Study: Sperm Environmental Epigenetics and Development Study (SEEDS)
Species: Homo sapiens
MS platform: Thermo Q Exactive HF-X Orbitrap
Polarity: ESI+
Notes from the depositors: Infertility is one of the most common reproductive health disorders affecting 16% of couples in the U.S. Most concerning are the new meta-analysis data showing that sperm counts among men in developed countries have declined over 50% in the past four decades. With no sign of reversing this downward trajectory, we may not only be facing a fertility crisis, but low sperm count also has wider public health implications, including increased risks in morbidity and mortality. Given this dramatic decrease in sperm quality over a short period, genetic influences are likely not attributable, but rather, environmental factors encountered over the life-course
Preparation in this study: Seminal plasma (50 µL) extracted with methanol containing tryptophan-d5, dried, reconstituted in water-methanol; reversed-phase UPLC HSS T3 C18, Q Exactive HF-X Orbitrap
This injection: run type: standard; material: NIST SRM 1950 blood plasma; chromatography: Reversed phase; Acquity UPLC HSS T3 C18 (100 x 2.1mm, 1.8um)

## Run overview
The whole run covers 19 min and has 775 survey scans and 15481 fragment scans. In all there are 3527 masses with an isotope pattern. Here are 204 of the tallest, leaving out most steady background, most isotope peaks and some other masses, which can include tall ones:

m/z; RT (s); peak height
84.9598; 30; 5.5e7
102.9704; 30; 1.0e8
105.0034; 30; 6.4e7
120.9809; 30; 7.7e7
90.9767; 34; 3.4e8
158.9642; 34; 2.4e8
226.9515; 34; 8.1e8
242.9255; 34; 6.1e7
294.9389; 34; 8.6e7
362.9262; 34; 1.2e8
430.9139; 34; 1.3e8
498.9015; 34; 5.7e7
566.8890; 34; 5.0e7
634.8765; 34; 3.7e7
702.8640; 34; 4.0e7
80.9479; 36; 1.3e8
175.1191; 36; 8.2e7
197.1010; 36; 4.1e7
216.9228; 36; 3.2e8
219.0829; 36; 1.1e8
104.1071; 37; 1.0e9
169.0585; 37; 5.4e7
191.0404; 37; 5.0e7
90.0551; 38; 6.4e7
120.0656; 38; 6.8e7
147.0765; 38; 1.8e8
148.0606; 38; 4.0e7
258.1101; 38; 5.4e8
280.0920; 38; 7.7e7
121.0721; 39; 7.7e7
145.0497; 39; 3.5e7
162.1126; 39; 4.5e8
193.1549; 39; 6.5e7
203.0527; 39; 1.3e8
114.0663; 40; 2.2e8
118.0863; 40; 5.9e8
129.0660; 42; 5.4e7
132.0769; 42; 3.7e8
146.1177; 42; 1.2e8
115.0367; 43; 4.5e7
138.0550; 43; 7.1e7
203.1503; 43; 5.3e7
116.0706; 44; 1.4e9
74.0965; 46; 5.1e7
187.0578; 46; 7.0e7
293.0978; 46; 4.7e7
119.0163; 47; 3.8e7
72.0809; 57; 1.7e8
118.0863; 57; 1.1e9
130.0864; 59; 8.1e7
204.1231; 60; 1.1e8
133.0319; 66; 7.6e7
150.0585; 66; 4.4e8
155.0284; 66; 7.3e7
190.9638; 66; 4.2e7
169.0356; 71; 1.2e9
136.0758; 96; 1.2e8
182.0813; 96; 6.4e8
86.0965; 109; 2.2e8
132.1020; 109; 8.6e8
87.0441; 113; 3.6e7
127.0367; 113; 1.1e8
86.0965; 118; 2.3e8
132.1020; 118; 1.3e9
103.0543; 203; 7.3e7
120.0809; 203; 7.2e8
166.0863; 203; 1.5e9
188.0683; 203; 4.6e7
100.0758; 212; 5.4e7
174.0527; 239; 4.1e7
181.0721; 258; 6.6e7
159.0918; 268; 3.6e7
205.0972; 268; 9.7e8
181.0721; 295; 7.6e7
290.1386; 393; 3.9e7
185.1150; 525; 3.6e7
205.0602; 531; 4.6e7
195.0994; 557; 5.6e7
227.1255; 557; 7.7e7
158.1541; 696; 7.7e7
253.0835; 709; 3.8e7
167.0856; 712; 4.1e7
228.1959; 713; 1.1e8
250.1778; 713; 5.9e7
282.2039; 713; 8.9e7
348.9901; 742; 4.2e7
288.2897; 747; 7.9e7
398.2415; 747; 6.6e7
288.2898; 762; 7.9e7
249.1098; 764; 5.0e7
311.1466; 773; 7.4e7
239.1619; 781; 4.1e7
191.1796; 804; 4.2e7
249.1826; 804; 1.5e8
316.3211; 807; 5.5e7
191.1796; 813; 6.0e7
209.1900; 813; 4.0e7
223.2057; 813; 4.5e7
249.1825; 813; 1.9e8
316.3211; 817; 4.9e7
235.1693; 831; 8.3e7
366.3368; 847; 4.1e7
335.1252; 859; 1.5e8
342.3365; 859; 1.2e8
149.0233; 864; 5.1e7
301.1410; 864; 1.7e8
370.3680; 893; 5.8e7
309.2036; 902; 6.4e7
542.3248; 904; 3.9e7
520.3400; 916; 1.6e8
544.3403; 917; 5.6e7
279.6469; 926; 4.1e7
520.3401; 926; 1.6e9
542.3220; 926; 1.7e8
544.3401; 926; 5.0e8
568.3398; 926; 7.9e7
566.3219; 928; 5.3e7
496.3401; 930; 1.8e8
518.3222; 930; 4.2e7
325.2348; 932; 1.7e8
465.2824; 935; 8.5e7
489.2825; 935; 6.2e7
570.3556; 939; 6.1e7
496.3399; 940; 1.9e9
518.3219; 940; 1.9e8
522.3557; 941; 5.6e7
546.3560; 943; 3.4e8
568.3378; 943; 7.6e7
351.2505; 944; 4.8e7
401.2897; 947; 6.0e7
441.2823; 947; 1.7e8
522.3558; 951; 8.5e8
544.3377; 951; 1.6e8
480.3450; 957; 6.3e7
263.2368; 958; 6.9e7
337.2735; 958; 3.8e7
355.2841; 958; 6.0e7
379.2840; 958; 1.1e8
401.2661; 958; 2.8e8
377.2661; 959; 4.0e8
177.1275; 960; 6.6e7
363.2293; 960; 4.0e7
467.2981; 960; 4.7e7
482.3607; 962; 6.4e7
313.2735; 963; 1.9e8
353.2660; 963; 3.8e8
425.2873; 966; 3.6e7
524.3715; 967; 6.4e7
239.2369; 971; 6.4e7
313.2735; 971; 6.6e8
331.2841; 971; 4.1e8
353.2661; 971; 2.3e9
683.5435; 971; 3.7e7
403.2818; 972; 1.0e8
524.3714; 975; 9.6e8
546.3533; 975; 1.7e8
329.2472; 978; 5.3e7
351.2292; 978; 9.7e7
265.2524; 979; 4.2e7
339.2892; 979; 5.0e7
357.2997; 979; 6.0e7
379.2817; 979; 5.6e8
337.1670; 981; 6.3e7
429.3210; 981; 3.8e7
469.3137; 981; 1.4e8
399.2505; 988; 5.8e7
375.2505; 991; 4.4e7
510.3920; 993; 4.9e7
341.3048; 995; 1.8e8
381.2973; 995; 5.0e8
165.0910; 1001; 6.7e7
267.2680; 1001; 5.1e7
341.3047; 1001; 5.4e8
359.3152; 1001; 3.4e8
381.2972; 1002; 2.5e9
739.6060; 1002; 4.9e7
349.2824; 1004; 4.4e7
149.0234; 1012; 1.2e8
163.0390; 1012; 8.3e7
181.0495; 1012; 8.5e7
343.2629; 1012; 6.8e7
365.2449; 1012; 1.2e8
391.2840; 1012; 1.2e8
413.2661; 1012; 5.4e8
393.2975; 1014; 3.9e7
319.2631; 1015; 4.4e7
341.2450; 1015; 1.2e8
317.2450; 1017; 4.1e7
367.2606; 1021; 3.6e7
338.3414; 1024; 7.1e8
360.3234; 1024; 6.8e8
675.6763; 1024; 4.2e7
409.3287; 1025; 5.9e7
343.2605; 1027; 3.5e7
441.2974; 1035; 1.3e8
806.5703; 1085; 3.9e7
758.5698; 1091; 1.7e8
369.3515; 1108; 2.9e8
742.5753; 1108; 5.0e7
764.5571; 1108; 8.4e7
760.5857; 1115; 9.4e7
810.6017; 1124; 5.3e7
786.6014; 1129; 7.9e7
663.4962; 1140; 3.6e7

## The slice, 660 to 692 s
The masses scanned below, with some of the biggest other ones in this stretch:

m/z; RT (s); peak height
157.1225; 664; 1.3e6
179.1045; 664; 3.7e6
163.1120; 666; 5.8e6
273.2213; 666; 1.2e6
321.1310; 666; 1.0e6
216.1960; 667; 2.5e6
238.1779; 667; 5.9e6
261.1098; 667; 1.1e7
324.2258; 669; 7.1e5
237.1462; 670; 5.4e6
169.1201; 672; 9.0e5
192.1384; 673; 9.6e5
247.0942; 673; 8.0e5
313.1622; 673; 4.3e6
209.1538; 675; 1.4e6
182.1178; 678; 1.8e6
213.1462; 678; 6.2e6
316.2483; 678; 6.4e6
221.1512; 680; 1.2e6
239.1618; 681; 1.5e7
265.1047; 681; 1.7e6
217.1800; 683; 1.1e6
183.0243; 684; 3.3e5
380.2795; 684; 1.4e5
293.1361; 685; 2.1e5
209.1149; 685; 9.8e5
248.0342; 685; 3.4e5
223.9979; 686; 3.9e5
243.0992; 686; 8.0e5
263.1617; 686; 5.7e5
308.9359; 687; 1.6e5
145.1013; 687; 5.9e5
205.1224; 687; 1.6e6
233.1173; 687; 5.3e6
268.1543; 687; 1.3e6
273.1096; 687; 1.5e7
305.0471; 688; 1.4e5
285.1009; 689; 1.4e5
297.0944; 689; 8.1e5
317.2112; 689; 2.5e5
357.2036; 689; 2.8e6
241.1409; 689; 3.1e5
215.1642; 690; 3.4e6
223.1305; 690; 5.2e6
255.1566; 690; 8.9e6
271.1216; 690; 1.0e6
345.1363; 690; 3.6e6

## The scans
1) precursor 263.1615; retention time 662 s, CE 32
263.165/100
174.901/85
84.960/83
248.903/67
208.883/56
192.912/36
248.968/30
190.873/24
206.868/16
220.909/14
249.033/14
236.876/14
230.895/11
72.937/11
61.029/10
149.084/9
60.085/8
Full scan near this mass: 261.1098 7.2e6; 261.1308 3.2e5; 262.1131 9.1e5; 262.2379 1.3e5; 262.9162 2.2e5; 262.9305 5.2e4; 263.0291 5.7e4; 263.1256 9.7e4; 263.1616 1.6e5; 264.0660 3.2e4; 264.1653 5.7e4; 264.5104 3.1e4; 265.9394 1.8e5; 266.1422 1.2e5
Reads as inorganic or metal-containing ion. The spectrum may be mixed.

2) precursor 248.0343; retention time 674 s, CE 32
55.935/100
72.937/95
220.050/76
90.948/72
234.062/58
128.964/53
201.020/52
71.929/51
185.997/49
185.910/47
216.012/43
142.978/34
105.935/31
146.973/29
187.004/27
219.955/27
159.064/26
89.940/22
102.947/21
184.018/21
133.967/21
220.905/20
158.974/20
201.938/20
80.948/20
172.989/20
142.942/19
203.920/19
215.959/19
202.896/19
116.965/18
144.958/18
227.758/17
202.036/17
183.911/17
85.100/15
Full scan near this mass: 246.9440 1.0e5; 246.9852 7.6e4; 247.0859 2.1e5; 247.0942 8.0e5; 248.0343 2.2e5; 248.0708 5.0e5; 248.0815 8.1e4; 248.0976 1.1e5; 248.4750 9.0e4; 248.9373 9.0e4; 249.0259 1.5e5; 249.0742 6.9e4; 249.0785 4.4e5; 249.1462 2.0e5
Reads as inorganic or metal-containing ion. The spectrum may be mixed.

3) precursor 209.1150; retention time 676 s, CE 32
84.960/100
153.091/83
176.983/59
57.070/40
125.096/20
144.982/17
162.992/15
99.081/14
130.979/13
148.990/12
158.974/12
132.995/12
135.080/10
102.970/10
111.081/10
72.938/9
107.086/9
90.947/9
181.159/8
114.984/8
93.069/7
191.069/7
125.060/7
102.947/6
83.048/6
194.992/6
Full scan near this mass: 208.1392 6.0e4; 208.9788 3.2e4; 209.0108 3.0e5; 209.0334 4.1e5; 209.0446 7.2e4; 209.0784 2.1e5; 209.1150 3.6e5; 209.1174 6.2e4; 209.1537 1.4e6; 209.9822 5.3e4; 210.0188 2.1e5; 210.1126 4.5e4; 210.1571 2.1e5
Composition C10H18NaO3+; not identified further. This ion alone may not settle the call. The spectrum may be mixed.

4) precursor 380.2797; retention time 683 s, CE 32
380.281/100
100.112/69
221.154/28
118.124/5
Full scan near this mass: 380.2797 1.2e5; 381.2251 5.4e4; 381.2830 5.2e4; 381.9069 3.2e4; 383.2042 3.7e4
Ion formula probably C22H38NO4+.
Annotated peaks:
100.112 C6H14N+
221.154 C14H21O2+
380.281 C22H38NO4+ (precursor)

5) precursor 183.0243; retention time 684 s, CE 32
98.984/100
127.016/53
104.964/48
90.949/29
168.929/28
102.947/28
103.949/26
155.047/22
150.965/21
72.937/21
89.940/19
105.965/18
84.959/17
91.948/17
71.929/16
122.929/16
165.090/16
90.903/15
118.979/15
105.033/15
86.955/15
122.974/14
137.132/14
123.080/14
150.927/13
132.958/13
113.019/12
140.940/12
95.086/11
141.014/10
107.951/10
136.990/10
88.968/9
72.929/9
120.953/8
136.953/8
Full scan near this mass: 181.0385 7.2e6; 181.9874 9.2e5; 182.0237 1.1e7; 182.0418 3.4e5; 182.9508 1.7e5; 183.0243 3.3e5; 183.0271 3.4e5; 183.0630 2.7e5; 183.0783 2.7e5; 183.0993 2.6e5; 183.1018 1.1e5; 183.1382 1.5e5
Reads as inorganic or metal-containing ion. The spectrum may be mixed.

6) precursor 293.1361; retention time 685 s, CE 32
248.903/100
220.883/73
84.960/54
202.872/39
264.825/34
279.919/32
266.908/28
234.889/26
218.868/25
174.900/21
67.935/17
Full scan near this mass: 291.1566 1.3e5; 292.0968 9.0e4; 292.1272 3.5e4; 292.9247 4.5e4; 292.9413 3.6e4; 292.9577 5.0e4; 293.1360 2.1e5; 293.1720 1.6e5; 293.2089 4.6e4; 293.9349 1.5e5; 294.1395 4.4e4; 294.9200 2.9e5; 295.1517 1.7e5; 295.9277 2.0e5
Reads as inorganic or metal-containing ion. The spectrum may be mixed.

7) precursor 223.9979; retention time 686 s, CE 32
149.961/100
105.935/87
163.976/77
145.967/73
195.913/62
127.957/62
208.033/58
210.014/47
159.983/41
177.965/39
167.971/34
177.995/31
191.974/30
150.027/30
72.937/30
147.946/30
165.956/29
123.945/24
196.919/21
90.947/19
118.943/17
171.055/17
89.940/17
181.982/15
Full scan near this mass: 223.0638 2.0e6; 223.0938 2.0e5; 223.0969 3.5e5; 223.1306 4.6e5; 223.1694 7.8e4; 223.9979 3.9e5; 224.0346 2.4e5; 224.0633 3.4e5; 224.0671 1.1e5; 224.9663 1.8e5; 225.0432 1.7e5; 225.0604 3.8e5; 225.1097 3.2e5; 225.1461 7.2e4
Reads as inorganic or metal-containing ion. The spectrum may be mixed.

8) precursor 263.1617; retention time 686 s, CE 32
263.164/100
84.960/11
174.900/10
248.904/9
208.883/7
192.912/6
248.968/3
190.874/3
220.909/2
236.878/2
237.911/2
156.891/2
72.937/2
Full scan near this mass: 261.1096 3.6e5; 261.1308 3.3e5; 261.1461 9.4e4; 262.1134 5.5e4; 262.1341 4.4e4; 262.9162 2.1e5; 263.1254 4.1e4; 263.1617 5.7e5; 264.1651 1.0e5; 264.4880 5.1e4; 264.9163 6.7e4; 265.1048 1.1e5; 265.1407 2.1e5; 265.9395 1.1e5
Reads as inorganic or metal-containing ion.

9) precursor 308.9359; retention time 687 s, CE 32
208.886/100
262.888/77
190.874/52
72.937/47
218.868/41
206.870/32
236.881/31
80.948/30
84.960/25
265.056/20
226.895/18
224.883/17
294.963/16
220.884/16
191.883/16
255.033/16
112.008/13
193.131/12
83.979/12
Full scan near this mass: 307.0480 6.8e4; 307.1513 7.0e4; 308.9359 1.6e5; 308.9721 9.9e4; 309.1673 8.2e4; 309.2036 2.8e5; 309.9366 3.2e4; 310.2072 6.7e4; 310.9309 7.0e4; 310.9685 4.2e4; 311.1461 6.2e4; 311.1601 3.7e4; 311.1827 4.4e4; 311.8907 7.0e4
Reads as inorganic or metal-containing ion. The spectrum may be mixed.

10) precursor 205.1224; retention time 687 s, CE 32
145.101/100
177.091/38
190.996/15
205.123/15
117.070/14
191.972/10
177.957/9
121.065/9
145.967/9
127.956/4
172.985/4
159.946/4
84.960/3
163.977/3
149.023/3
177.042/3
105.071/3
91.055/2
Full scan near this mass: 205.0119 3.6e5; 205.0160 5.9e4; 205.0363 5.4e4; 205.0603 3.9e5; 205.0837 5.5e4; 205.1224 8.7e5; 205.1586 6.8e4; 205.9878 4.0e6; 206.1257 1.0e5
Composition C13H17O2+; not identified further. A better scan would help confirm this. The spectrum may be mixed.
Annotated peaks:
117.070 C9H9+
121.065 C8H9O+
145.101 C11H13+
177.091 C11H13O2+
205.123 C13H17O2+ (precursor)

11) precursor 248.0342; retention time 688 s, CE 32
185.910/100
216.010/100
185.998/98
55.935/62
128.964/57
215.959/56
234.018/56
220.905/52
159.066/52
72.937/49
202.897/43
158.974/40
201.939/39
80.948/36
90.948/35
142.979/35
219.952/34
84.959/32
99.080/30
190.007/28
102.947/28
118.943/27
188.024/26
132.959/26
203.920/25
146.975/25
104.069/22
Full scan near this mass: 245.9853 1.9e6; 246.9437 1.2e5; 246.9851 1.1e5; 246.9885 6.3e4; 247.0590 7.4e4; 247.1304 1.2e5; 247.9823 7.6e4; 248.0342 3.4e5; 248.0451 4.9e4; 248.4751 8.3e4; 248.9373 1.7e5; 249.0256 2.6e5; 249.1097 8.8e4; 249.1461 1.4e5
Reads as inorganic or metal-containing ion.

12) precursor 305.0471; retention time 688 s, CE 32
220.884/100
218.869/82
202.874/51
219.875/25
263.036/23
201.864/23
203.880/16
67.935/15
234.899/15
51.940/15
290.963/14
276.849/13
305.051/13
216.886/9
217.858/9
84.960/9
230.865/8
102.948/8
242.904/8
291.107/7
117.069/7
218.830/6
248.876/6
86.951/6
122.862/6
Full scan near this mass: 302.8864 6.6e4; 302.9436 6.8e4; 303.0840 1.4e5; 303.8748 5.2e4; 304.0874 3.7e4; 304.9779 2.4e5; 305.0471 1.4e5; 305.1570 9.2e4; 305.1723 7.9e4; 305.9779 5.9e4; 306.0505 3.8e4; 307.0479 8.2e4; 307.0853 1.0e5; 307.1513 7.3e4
Reads as inorganic or metal-containing ion. The spectrum may be mixed.

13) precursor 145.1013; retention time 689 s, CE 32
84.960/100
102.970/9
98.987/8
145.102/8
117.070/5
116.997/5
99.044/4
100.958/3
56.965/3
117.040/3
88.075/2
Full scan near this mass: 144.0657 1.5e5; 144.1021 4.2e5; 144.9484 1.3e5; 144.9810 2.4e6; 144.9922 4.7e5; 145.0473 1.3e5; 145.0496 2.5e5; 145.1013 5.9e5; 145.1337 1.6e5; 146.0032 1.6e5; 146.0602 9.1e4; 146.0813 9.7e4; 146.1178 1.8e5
Composition C11H13+; not identified further. Possibly formed in the source. Some main peaks are unassigned, so the spectrum may be mixed. The spectrum may be mixed.

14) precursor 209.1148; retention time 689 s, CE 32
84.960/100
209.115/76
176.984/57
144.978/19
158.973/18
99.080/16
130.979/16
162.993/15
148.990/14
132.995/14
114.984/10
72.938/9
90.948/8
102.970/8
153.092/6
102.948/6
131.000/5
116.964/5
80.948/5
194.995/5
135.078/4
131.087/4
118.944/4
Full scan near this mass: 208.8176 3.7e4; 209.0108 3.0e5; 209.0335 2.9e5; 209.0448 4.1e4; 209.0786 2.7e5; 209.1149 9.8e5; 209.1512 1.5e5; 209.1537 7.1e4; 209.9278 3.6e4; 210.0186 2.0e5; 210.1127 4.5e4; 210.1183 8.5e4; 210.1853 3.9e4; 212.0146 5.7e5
Composition C10H18NaO3+; not identified further. This ion alone may not settle the call. Some main peaks are unassigned, so the spectrum may be mixed. The spectrum may be mixed.

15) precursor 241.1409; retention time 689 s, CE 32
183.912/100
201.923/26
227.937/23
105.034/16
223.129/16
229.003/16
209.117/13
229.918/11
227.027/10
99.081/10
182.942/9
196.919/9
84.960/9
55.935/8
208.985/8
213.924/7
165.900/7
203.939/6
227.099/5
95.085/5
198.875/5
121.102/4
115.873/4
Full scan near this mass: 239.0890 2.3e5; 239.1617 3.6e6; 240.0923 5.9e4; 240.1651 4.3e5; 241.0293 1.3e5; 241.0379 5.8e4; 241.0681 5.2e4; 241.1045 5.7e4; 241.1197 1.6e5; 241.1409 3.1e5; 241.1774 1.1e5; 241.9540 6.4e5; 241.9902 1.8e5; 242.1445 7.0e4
Small ions: 99.081 C6H11O+. The spectrum may be mixed.

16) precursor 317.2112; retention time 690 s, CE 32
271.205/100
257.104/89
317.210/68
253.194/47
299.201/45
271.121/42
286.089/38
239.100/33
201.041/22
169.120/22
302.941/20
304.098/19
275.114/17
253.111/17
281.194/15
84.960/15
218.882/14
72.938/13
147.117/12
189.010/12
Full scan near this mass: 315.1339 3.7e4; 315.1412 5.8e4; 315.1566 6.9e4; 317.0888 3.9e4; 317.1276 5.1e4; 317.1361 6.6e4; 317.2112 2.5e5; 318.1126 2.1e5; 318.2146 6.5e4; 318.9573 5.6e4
Composition C20H29O3+; not identified further.

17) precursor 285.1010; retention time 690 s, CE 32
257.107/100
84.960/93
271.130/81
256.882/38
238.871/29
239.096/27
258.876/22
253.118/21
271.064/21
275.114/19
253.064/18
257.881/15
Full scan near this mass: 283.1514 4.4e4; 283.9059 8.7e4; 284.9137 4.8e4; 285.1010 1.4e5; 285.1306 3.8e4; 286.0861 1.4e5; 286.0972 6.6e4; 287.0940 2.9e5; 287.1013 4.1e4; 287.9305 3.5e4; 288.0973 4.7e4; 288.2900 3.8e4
Precursor loses CO to 257.107, CH2O2 to 239.096.

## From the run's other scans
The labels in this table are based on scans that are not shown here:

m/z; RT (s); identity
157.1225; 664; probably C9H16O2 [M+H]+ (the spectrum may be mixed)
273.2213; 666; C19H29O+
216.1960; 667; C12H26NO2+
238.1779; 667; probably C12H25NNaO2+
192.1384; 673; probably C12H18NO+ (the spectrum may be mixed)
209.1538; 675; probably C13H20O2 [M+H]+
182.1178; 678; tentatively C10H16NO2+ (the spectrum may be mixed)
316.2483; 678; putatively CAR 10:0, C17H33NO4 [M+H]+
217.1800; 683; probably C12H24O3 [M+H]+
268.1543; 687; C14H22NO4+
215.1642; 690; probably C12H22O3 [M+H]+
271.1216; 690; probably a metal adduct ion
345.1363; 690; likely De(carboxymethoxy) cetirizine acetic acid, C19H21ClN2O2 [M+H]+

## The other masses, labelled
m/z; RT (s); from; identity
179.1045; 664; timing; probably [M+Na]+ of the molecule that gives 157.1225 (C9H16O2)
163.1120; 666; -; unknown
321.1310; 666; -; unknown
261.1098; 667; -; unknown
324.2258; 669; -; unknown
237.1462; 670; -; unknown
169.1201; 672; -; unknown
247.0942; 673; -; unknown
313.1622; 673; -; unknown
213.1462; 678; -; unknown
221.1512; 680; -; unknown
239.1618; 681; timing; probably [M+Na]+ of the molecule that gives 217.1800 (C12H24O3)
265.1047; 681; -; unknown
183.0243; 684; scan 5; probably an inorganic or metal-containing ion
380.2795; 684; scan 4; tentatively C22H38NO4+
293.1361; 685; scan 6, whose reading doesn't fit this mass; unknown
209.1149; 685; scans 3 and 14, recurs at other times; probably C10H18NaO3+ (the spectrum may be mixed) (perhaps background, or a peak's tail)
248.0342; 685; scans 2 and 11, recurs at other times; probably an inorganic or metal-containing ion (perhaps background, or a peak's tail)
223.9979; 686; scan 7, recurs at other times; probably an inorganic or metal-containing ion (perhaps background, or a peak's tail)
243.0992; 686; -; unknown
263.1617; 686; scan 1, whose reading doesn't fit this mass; unknown
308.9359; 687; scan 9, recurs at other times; probably an inorganic or metal-containing ion (perhaps background, or a peak's tail)
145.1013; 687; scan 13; probably C11H13+ (the spectrum may be mixed)
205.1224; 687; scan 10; probably C13H17O2+ (the spectrum may be mixed)
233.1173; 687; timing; probably [M+H-H2O]+ of the molecule that gives 268.1543 (C14H18O4)
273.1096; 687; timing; probably [M+Na]+ of the molecule that gives 268.1543 (C14H18O4)
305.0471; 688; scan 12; probably an inorganic or metal-containing ion
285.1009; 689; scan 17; unknown
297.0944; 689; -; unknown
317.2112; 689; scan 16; probably C20H29O3+
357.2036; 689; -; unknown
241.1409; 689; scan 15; unknown
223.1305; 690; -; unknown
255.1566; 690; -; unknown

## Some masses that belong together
- At 664 s, 2 masses probably come from one molecule, C9H16O2: 157.1225 [M+H]+ and 179.1045 [M+Na]+.
- At 683 s, 2 masses probably come from one molecule, C12H24O3: 217.1800 [M+H]+ and 239.1618 [M+Na]+.
- At 687 s, 3 masses probably come from one molecule, C14H18O4: 268.1543 [M+NH4]+, 273.1096 [M+Na]+ and 233.1173 [M+H-H2O]+.